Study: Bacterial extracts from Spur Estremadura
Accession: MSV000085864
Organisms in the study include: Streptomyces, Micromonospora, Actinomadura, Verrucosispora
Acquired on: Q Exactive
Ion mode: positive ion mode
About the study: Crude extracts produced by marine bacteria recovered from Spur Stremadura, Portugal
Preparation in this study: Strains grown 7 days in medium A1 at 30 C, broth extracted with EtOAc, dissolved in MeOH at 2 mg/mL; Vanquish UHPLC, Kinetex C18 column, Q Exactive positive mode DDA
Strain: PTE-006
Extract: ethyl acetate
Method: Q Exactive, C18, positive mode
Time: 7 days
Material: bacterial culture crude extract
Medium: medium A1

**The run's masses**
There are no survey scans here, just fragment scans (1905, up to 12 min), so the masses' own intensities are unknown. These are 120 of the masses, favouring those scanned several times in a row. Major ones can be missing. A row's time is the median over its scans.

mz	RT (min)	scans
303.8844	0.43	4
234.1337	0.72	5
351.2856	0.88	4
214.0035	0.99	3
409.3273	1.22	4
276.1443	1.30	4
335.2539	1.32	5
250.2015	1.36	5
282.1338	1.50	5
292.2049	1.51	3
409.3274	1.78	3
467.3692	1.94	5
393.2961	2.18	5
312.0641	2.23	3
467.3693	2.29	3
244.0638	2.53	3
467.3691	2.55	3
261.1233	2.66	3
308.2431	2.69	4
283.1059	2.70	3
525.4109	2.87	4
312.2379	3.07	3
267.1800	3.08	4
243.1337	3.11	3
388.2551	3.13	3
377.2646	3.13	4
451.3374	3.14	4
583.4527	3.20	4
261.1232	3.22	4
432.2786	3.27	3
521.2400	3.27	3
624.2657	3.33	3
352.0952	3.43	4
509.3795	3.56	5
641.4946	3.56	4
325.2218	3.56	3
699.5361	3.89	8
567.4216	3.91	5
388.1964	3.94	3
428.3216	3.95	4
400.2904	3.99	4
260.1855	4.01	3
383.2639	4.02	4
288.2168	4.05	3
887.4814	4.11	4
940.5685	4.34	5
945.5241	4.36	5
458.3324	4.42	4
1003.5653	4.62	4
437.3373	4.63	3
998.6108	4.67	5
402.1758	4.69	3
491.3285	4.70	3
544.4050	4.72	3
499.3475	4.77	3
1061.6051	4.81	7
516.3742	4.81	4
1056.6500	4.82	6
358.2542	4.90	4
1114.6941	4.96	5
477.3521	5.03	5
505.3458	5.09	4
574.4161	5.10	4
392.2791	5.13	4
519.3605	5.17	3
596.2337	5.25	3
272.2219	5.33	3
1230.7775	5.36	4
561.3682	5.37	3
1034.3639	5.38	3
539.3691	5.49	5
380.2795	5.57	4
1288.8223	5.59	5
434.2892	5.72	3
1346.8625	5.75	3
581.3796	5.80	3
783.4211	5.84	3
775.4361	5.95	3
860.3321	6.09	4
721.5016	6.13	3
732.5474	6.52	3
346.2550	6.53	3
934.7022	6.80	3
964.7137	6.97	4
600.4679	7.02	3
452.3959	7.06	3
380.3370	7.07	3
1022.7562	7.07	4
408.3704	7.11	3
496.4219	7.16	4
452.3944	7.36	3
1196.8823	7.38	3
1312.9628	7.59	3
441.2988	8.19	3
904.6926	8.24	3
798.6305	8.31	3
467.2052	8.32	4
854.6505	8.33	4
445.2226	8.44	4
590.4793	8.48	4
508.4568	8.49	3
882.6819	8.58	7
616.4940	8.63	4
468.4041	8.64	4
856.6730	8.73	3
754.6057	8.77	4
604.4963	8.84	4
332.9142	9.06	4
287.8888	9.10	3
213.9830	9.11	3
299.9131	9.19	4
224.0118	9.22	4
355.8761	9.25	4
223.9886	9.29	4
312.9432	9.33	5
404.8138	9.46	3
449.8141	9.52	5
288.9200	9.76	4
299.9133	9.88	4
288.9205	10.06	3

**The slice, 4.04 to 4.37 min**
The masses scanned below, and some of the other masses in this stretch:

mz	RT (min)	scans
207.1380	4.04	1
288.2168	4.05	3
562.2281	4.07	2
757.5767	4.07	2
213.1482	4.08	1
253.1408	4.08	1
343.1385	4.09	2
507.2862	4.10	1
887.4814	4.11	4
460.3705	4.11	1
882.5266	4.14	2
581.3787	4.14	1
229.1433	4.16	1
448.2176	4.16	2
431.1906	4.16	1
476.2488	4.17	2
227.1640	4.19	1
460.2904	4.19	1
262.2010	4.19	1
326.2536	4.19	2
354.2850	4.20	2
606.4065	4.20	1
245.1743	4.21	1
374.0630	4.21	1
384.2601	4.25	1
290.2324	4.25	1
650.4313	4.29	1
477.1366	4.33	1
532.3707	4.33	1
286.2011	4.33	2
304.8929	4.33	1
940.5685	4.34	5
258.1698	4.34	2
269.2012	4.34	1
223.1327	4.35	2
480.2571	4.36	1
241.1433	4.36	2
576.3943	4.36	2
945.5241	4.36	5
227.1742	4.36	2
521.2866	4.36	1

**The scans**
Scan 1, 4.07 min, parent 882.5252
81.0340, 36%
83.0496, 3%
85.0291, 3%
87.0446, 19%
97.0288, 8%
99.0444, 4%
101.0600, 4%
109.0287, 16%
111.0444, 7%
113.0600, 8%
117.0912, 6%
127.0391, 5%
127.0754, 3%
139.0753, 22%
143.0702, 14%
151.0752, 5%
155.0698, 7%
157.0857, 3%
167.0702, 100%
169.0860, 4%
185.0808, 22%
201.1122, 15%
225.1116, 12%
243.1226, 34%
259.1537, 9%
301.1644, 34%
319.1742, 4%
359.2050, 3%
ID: By mass alone: 143.0702 C7H11O3+, 117.0912 C6H13O2+, 113.0600 C6H9O2+, 111.0444 C6H7O2+, 109.0287 C6H5O2+, 97.0288 C5H5O2+, 87.0446 C4H7O2+, 81.0340 C5H5O+. No confident formula. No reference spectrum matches.

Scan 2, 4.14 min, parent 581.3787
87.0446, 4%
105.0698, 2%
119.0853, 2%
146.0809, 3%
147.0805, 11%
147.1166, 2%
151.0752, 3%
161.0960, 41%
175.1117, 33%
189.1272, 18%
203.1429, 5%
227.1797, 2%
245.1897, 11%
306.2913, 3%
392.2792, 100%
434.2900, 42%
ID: Ranked ion formulas (unconfirmed): C31H53N2O8+ 0.42. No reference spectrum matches.

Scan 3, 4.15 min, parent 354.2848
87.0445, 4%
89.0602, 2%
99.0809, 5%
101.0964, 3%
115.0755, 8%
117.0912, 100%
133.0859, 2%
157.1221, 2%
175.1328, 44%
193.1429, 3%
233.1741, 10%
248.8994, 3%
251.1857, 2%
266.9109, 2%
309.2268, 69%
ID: Ion C17H40NO6+, likely [M+NH4]+ of C17H36O6; structure open.
Annotated peaks: 99.0809 C6H11O+ | 115.0755 C6H11O2+ | 117.0912 C6H13O2+ | 175.1328 C9H19O3+ | 309.2268 C15H33O6+ (loss of C2H7N)
Structure candidates for C17H36O6 [M+NH4]+, most likely first: CCOCC(C)OCC(C)OCC(C)OCC(C)OCC(C)O (0.43) | CCOC(C)COC(C)COC(C)COC(C)COC(C)CO (0.11) | CCOCCCOCCCOCCCOCCCOCCCO (in silico) (0.03) | other (0.43)

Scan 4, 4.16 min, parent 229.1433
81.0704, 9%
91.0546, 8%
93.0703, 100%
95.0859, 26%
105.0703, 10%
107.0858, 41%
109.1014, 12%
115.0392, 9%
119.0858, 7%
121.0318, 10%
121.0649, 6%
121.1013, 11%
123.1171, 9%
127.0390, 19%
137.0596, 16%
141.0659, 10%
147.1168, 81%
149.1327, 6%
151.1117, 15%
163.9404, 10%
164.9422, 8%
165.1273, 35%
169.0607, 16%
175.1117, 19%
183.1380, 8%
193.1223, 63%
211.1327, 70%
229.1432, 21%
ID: Ion C12H21O4+, likely [M+H]+ of C12H20O4; structure open.
Annotated peaks: 81.0704 C6H9+ (loss of C6H12O4) | 91.0546 C7H7+ | 93.0703 C7H9+ (loss of C5H12O4) | 95.0859 C7H11+ (loss of C5H10O4) | 105.0703 C8H9+ | 107.0858 C8H11+ (loss of C4H10O4) | 109.1014 C8H13+ (loss of C4H8O4) | 115.0392 C5H7O3+ (loss of C7H14O) | 119.0858 C9H11+ | 121.0649 C8H9O+ | 121.1013 C9H13+ (loss of C3H8O4) | 123.1171 C9H15+ (loss of C3H6O4) | 127.0390 C6H7O3+ (loss of C6H14O) | 147.1168 C11H15+ | 149.1327 C11H17+ (loss of CH4O4) | 151.1117 C10H15O+ (loss of C2H6O3) | 165.1273 C11H17O+ (loss of CH2O2 + H2O) | 175.1117 C12H15O+ (loss of 3 H2O) | 183.1380 C11H19O2+ (loss of CH2O2) | 193.1223 C12H17O2+ (loss of 2 H2O) | 211.1327 C12H19O3+ (loss of H2O) | 229.1432 C12H21O4+ (precursor)

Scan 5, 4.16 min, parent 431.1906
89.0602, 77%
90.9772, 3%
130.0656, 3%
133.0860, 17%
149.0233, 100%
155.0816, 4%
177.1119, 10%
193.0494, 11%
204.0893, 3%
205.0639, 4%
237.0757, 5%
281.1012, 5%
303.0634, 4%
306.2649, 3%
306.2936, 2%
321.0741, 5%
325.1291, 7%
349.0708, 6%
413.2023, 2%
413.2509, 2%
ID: Ion C20H31O10+, likely [M+H]+ of C20H30O10; structure open.
Annotated peaks: 89.0602 C4H9O2+ | 133.0860 C6H13O3+ | 149.0233 C8H5O3+ | 177.1119 C8H17O4+ | 193.0494 C10H9O4+ | 237.0757 C12H13O5+ (loss of C8H18O5) | 281.1012 C14H17O6+ (loss of C6H14O4) | 325.1291 C16H21O7+ (loss of C4H10O3)
Structure candidates for C20H30O10 [M+H]+, most likely first: O=C(OCCOCCOCCO)c1ccccc1C(=O)OCCOCCOCCO (0.45) | O=C(OCCOCCO)c1ccccc1C(=O)OCCOCCOCCOCCO (in silico) (0.05) | other (0.50)

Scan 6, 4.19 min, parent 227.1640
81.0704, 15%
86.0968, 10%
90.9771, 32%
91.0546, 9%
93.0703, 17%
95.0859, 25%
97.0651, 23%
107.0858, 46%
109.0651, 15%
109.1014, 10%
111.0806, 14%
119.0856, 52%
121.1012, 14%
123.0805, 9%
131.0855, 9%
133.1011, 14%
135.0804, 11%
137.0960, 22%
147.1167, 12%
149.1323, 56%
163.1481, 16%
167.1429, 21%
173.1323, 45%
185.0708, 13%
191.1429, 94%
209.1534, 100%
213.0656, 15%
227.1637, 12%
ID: Mass differences fit H2O to 209.1534, 2 H2O to 191.1429, 3 H2O to 173.1323, C2H4O2 to 167.1429. By mass alone: 163.1481 C12H19+, 149.1323 C11H17+, 137.0960 C9H13O+, 123.0805 C8H11O+, 121.1012 C9H13+, 111.0806 C7H11O+, 109.1014 C8H13+, 109.0651 C7H9O+, 107.0858 C8H11+, 97.0651 C6H9O+, 95.0859 C7H11+, 93.0703 C7H9+, 81.0704 C6H9+. No confident formula. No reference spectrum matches.

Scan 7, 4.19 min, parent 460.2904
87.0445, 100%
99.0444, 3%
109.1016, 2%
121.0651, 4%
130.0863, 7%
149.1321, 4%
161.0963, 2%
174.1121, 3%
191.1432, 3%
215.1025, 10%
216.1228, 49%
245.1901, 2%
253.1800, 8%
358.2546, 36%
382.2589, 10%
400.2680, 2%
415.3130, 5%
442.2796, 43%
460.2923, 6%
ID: Ion C23H42NO8+, likely [M+H]+ of C23H41NO8; structure open.
Annotated peaks: 87.0445 C4H7O2+ | 130.0863 C6H12NO2+ | 149.1321 C11H17+ | 216.1228 C10H18NO4+ | 253.1800 C15H25O3+ | 382.2589 C21H36NO5+ (loss of C2H6O3) | 442.2796 C23H40NO7+ (loss of H2O) | 460.2923 C23H42NO8+ (precursor)

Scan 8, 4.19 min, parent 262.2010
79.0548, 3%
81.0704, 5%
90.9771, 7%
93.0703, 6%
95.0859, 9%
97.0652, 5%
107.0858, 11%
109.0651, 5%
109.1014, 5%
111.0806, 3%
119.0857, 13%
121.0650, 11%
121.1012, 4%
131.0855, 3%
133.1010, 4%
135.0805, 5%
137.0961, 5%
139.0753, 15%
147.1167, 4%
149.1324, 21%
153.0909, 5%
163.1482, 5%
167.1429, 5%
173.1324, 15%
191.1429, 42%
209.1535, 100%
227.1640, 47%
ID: Ion C13H28NO4+, likely [M+NH4]+ of C13H24O4; structure open.
Annotated peaks: 81.0704 C6H9+ | 93.0703 C7H9+ | 95.0859 C7H11+ | 97.0652 C6H9O+ | 107.0858 C8H11+ | 109.0651 C7H9O+ | 109.1014 C8H13+ | 119.0857 C9H11+ | 121.0650 C8H9O+ | 135.0805 C9H11O+ | 137.0961 C9H13O+ | 139.0753 C8H11O2+ | 147.1167 C11H15+ | 149.1324 C11H17+ | 163.1482 C12H19+ | 167.1429 C11H19O+ | 173.1324 C13H17+ | 191.1429 C13H19O+ | 209.1535 C13H21O2+ (loss of 2 H2O + NH3) | 227.1640 C13H23O3+ (loss of H2O + NH3)

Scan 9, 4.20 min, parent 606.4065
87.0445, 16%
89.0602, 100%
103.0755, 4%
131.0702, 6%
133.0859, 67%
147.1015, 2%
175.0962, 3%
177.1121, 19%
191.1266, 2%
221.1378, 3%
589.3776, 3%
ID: Ion C27H60NO13+, likely [M+NH4]+ of C27H56O13; structure open.
Annotated peaks: 87.0445 C4H7O2+ | 89.0602 C4H9O2+ | 131.0702 C6H11O3+ | 133.0859 C6H13O3+ | 177.1121 C8H17O4+

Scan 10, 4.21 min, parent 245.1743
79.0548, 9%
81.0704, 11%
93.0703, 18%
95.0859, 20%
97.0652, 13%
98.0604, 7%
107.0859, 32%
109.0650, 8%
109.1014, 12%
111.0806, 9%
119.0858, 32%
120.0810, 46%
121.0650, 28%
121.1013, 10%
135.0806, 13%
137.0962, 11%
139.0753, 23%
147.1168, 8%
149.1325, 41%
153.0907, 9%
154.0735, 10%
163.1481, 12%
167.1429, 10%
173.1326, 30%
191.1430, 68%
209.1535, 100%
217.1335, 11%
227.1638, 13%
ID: Elutes with scan 8, and the two masses fit one molecule, C13H24O4, as [M+NH4]+ there and [M+H]+ here. From this scan alone: Mass differences fit H2O to 227.1638, 2 H2O to 209.1535, 3 H2O to 191.1430. By mass alone: 120.0810 C8H10N+, 111.0806 C7H11O+, 109.1014 C8H13+, 97.0652 C6H9O+, 95.0859 C7H11+, 81.0704 C6H9+. Commonly read as 120.0810 (phenylalanine immonium), though other structures fit. No confident formula. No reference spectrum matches.

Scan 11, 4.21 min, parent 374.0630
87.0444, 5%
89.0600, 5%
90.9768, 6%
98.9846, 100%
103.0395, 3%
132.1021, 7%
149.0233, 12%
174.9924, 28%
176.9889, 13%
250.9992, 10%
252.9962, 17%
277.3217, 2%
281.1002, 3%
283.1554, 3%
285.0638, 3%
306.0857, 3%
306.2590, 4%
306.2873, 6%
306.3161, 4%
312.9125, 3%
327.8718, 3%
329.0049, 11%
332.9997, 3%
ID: Mass differences fit C2H7N to 329.0049. By mass alone: 132.1021 C6H14NO2+, 87.0444 C4H7O2+. No confident formula. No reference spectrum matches.

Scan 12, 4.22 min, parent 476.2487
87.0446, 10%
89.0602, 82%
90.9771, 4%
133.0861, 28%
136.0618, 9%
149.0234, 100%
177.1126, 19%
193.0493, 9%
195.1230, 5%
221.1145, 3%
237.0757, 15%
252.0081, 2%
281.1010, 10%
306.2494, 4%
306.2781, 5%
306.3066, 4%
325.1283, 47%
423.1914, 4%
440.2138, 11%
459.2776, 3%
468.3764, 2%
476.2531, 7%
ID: Ion C22H38NO10+, likely [M+NH4]+ of C22H34O10; structure open.
Annotated peaks: 87.0446 C4H7O2+ | 89.0602 C4H9O2+ | 133.0861 C6H13O3+ | 149.0234 C8H5O3+ | 177.1126 C8H17O4+ | 193.0493 C10H9O4+ | 195.1230 C8H19O5+ | 237.0757 C12H13O5+ | 476.2531 C22H38NO10+ (precursor)
Structure candidates for C22H34O10 [M+NH4]+, most likely first: CCOCCOCCOCCOC(=O)c1ccccc1C(=O)OCCOCCOCCO (in silico) (0.07) | CCOCCOCCOC(=O)c1ccccc1C(=O)OCCOCCOCCOCCO (in silico) (0.05) | other (0.88)

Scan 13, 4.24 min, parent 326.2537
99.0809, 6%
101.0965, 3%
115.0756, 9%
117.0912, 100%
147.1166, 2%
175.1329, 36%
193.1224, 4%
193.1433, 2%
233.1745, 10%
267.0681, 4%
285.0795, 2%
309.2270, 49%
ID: Tentatively PPG (5), CC(O)COC(C)COC(C)COC(C)COC(C)CO or a related isomer (C15H32O6, [M+NH4]+).
Annotated peaks: 99.0809 C6H11O+ | 115.0756 C6H11O2+ | 117.0912 C6H13O2+ | 175.1329 C9H19O3+ | 233.1745 C12H25O4+ | 309.2270 C15H33O6+ (loss of NH3)
Structure candidates for C15H32O6 [M+NH4]+, most likely first: PPG (5), CC(O)COC(C)COC(C)COC(C)COC(C)CO (0.33) | OCCCOCCCOCCCOCCCOCCCO (0.22) | CC(O)COCC(C)OCC(C)OCC(C)OCC(C)O (in silico) (0.06) | CC(O)COC(C)COCC(C)OCC(C)OCC(C)O (0.04) | CC(O)COCC(C)OC(C)COCC(C)OC(C)CO (0.03) | other (0.32)

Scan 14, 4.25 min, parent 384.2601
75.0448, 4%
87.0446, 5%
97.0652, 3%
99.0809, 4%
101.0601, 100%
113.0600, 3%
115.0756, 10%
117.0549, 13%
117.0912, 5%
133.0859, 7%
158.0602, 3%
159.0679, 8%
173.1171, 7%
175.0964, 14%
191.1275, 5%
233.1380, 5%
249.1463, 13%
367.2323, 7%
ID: By mass alone: 133.0859 C6H13O3+, 117.0912 C6H13O2+, 117.0549 C5H9O3+, 115.0756 C6H11O2+, 101.0601 C5H9O2+, 87.0446 C4H7O2+. Ranked ion formulas (unconfirmed): C17H38NO8+ 0.26. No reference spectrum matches.

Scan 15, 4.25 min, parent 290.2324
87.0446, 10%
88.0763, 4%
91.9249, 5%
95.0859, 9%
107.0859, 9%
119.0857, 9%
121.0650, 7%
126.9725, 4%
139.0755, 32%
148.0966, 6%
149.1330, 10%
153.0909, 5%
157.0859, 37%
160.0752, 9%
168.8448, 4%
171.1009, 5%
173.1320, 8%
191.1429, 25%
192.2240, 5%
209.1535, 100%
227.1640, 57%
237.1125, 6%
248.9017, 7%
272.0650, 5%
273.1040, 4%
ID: Best ion formula, uncertain: C15H32NO4+.
Annotated peaks: 87.0446 C4H7O2+ | 88.0763 C4H10NO+ | 95.0859 C7H11+ | 107.0859 C8H11+ | 119.0857 C9H11+ | 121.0650 C8H9O+ | 139.0755 C8H11O2+ | 148.0966 C6H14NO3+ (loss of C9H18O) | 149.1330 C11H17+ | 153.0909 C9H13O2+ | 157.0859 C8H13O3+ | 173.1320 C13H17+ | 191.1429 C13H19O+ | 209.1535 C13H21O2+ | 227.1640 C13H23O3+

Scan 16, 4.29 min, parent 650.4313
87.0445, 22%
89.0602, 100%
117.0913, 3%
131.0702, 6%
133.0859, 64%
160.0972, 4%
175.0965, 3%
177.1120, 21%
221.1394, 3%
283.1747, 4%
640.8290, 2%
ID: Ion C29H64NO14+, likely [M+NH4]+ of C29H60O14; structure open. Likely class: Organooxygen compounds.
Annotated peaks: 87.0445 C4H7O2+ | 89.0602 C4H9O2+ | 131.0702 C6H11O3+ | 133.0859 C6H13O3+ | 177.1120 C8H17O4+

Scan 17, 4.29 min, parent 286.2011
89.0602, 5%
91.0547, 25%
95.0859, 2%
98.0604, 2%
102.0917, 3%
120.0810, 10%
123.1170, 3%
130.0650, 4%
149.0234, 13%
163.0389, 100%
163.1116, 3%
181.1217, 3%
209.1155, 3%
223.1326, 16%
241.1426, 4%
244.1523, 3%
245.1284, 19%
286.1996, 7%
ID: Best ion formula, uncertain: C15H28NO4+. A better scan would help confirm this. Some main peaks are unassigned, so the spectrum may be mixed.

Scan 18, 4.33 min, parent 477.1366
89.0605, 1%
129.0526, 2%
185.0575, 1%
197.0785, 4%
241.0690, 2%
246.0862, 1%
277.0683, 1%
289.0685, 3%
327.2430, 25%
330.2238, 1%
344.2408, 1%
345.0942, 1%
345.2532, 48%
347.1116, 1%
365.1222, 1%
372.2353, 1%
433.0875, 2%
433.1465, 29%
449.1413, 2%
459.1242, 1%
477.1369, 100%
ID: Best ion formula, uncertain: C21H26NaO11+.

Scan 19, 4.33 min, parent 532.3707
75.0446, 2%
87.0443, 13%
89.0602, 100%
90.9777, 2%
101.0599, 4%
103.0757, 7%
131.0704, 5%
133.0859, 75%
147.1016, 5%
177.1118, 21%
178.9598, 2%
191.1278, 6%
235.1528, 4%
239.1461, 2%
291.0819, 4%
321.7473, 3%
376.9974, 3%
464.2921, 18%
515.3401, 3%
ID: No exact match. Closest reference: dodecaethylene glycol, OCCOCCOCCOCCOCCOCCOCCOCCOCCOCCOCCOCCO ([M+NH4]+ 564.3590), shifted by -31.9898 (-O2). (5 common, 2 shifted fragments) Likely C24H50O11, observed as [M+NH4]+. The scaffold is a hypothesis.
Annotated peaks: 87.0443 C4H7O2+ | 89.0602 C4H9O2+ | 131.0704 C6H11O3+ | 133.0859 C6H13O3+ | 177.1118 C8H17O4+

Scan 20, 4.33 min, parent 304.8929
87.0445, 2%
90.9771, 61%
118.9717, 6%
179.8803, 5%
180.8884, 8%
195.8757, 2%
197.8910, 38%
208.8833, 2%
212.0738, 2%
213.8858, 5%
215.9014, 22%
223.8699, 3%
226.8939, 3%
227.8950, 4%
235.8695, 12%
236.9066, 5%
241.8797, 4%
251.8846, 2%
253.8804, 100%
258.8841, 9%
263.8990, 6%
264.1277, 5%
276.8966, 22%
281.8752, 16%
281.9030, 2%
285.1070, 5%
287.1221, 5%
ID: Reads as inorganic or metal-containing ion.

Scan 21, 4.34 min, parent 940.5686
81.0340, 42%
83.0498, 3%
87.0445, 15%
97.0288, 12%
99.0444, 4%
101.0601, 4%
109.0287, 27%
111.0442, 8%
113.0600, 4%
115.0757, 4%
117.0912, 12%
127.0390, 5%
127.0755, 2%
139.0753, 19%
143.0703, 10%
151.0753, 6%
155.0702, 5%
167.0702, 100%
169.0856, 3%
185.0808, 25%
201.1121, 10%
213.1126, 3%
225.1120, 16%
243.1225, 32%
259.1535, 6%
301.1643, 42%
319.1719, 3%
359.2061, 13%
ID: By mass alone: 155.0702 C8H11O3+, 143.0703 C7H11O3+, 127.0390 C6H7O3+, 117.0912 C6H13O2+, 111.0442 C6H7O2+, 109.0287 C6H5O2+, 97.0288 C5H5O2+, 87.0445 C4H7O2+, 81.0340 C5H5O+. No confident formula. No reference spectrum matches.

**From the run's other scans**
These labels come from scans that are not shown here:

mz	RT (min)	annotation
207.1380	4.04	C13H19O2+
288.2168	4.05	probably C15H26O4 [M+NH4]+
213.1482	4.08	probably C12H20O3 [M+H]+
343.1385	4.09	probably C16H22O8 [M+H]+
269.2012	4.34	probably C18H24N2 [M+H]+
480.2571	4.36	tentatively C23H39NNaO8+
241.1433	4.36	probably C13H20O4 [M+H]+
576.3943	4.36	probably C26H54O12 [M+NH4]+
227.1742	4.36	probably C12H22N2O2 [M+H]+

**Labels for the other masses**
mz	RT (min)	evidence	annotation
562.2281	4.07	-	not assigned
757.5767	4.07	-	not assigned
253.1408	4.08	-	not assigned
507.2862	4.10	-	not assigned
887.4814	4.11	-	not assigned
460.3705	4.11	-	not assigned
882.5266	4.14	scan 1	not assigned
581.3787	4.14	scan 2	not assigned
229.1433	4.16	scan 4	probably C12H20O4 [M+H]+
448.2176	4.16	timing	probably [M+NH4]+ of the molecule that gives 431.1906 (C20H30O10)
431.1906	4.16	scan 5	probably C20H30O10 [M+H]+
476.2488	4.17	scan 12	probably C22H34O10 [M+NH4]+
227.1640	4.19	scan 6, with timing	probably [M+H-H2O]+ of the molecule that gives 262.2010 (C13H24O4)
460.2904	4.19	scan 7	probably C23H41NO8 [M+H]+
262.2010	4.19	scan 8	probably C13H24O4 [M+NH4]+
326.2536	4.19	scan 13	tentatively PPG (5) or an isomer, C15H32O6 [M+NH4]+, usually a lab contaminant
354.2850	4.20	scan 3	probably C17H36O6 [M+NH4]+
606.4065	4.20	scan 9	probably C27H56O13 [M+NH4]+
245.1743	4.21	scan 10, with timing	probably [M+H]+ of the molecule that gives 262.2010 (C13H24O4)
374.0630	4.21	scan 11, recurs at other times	not assigned (perhaps background, or a peak's tail)
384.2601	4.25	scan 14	not assigned
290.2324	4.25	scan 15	tentatively C15H32NO4+
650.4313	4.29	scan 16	probably C29H60O14 [M+NH4]+
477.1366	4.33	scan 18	tentatively C21H26NaO11+
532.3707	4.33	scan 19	probably C24H50O11 [M+NH4]+
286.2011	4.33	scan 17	tentatively C15H28NO4+ (the spectrum may be mixed)
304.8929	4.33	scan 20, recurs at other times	probably an inorganic or metal-containing ion (perhaps background, or a peak's tail)
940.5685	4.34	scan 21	not assigned
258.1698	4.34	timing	probably [M+NH4]+ of the molecule that gives 241.1433 (C13H20O4)
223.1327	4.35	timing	probably [M+H-H2O]+ of the molecule that gives 241.1433 (C13H20O4)
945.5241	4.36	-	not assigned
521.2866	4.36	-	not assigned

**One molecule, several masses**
- At 4.16 min, 2 masses probably come from one molecule, C20H30O10: 431.1906 [M+H]+ and 448.2176 [M+NH4]+.
- At 4.19 min, 3 masses probably come from one molecule, C13H24O4: 262.2010 [M+NH4]+, 245.1743 [M+H]+ and 227.1640 [M+H-H2O]+.
- At 4.36 min, 3 masses probably come from one molecule, C13H20O4: 241.1433 [M+H]+, 258.1698 [M+NH4]+ and 223.1327 [M+H-H2O]+.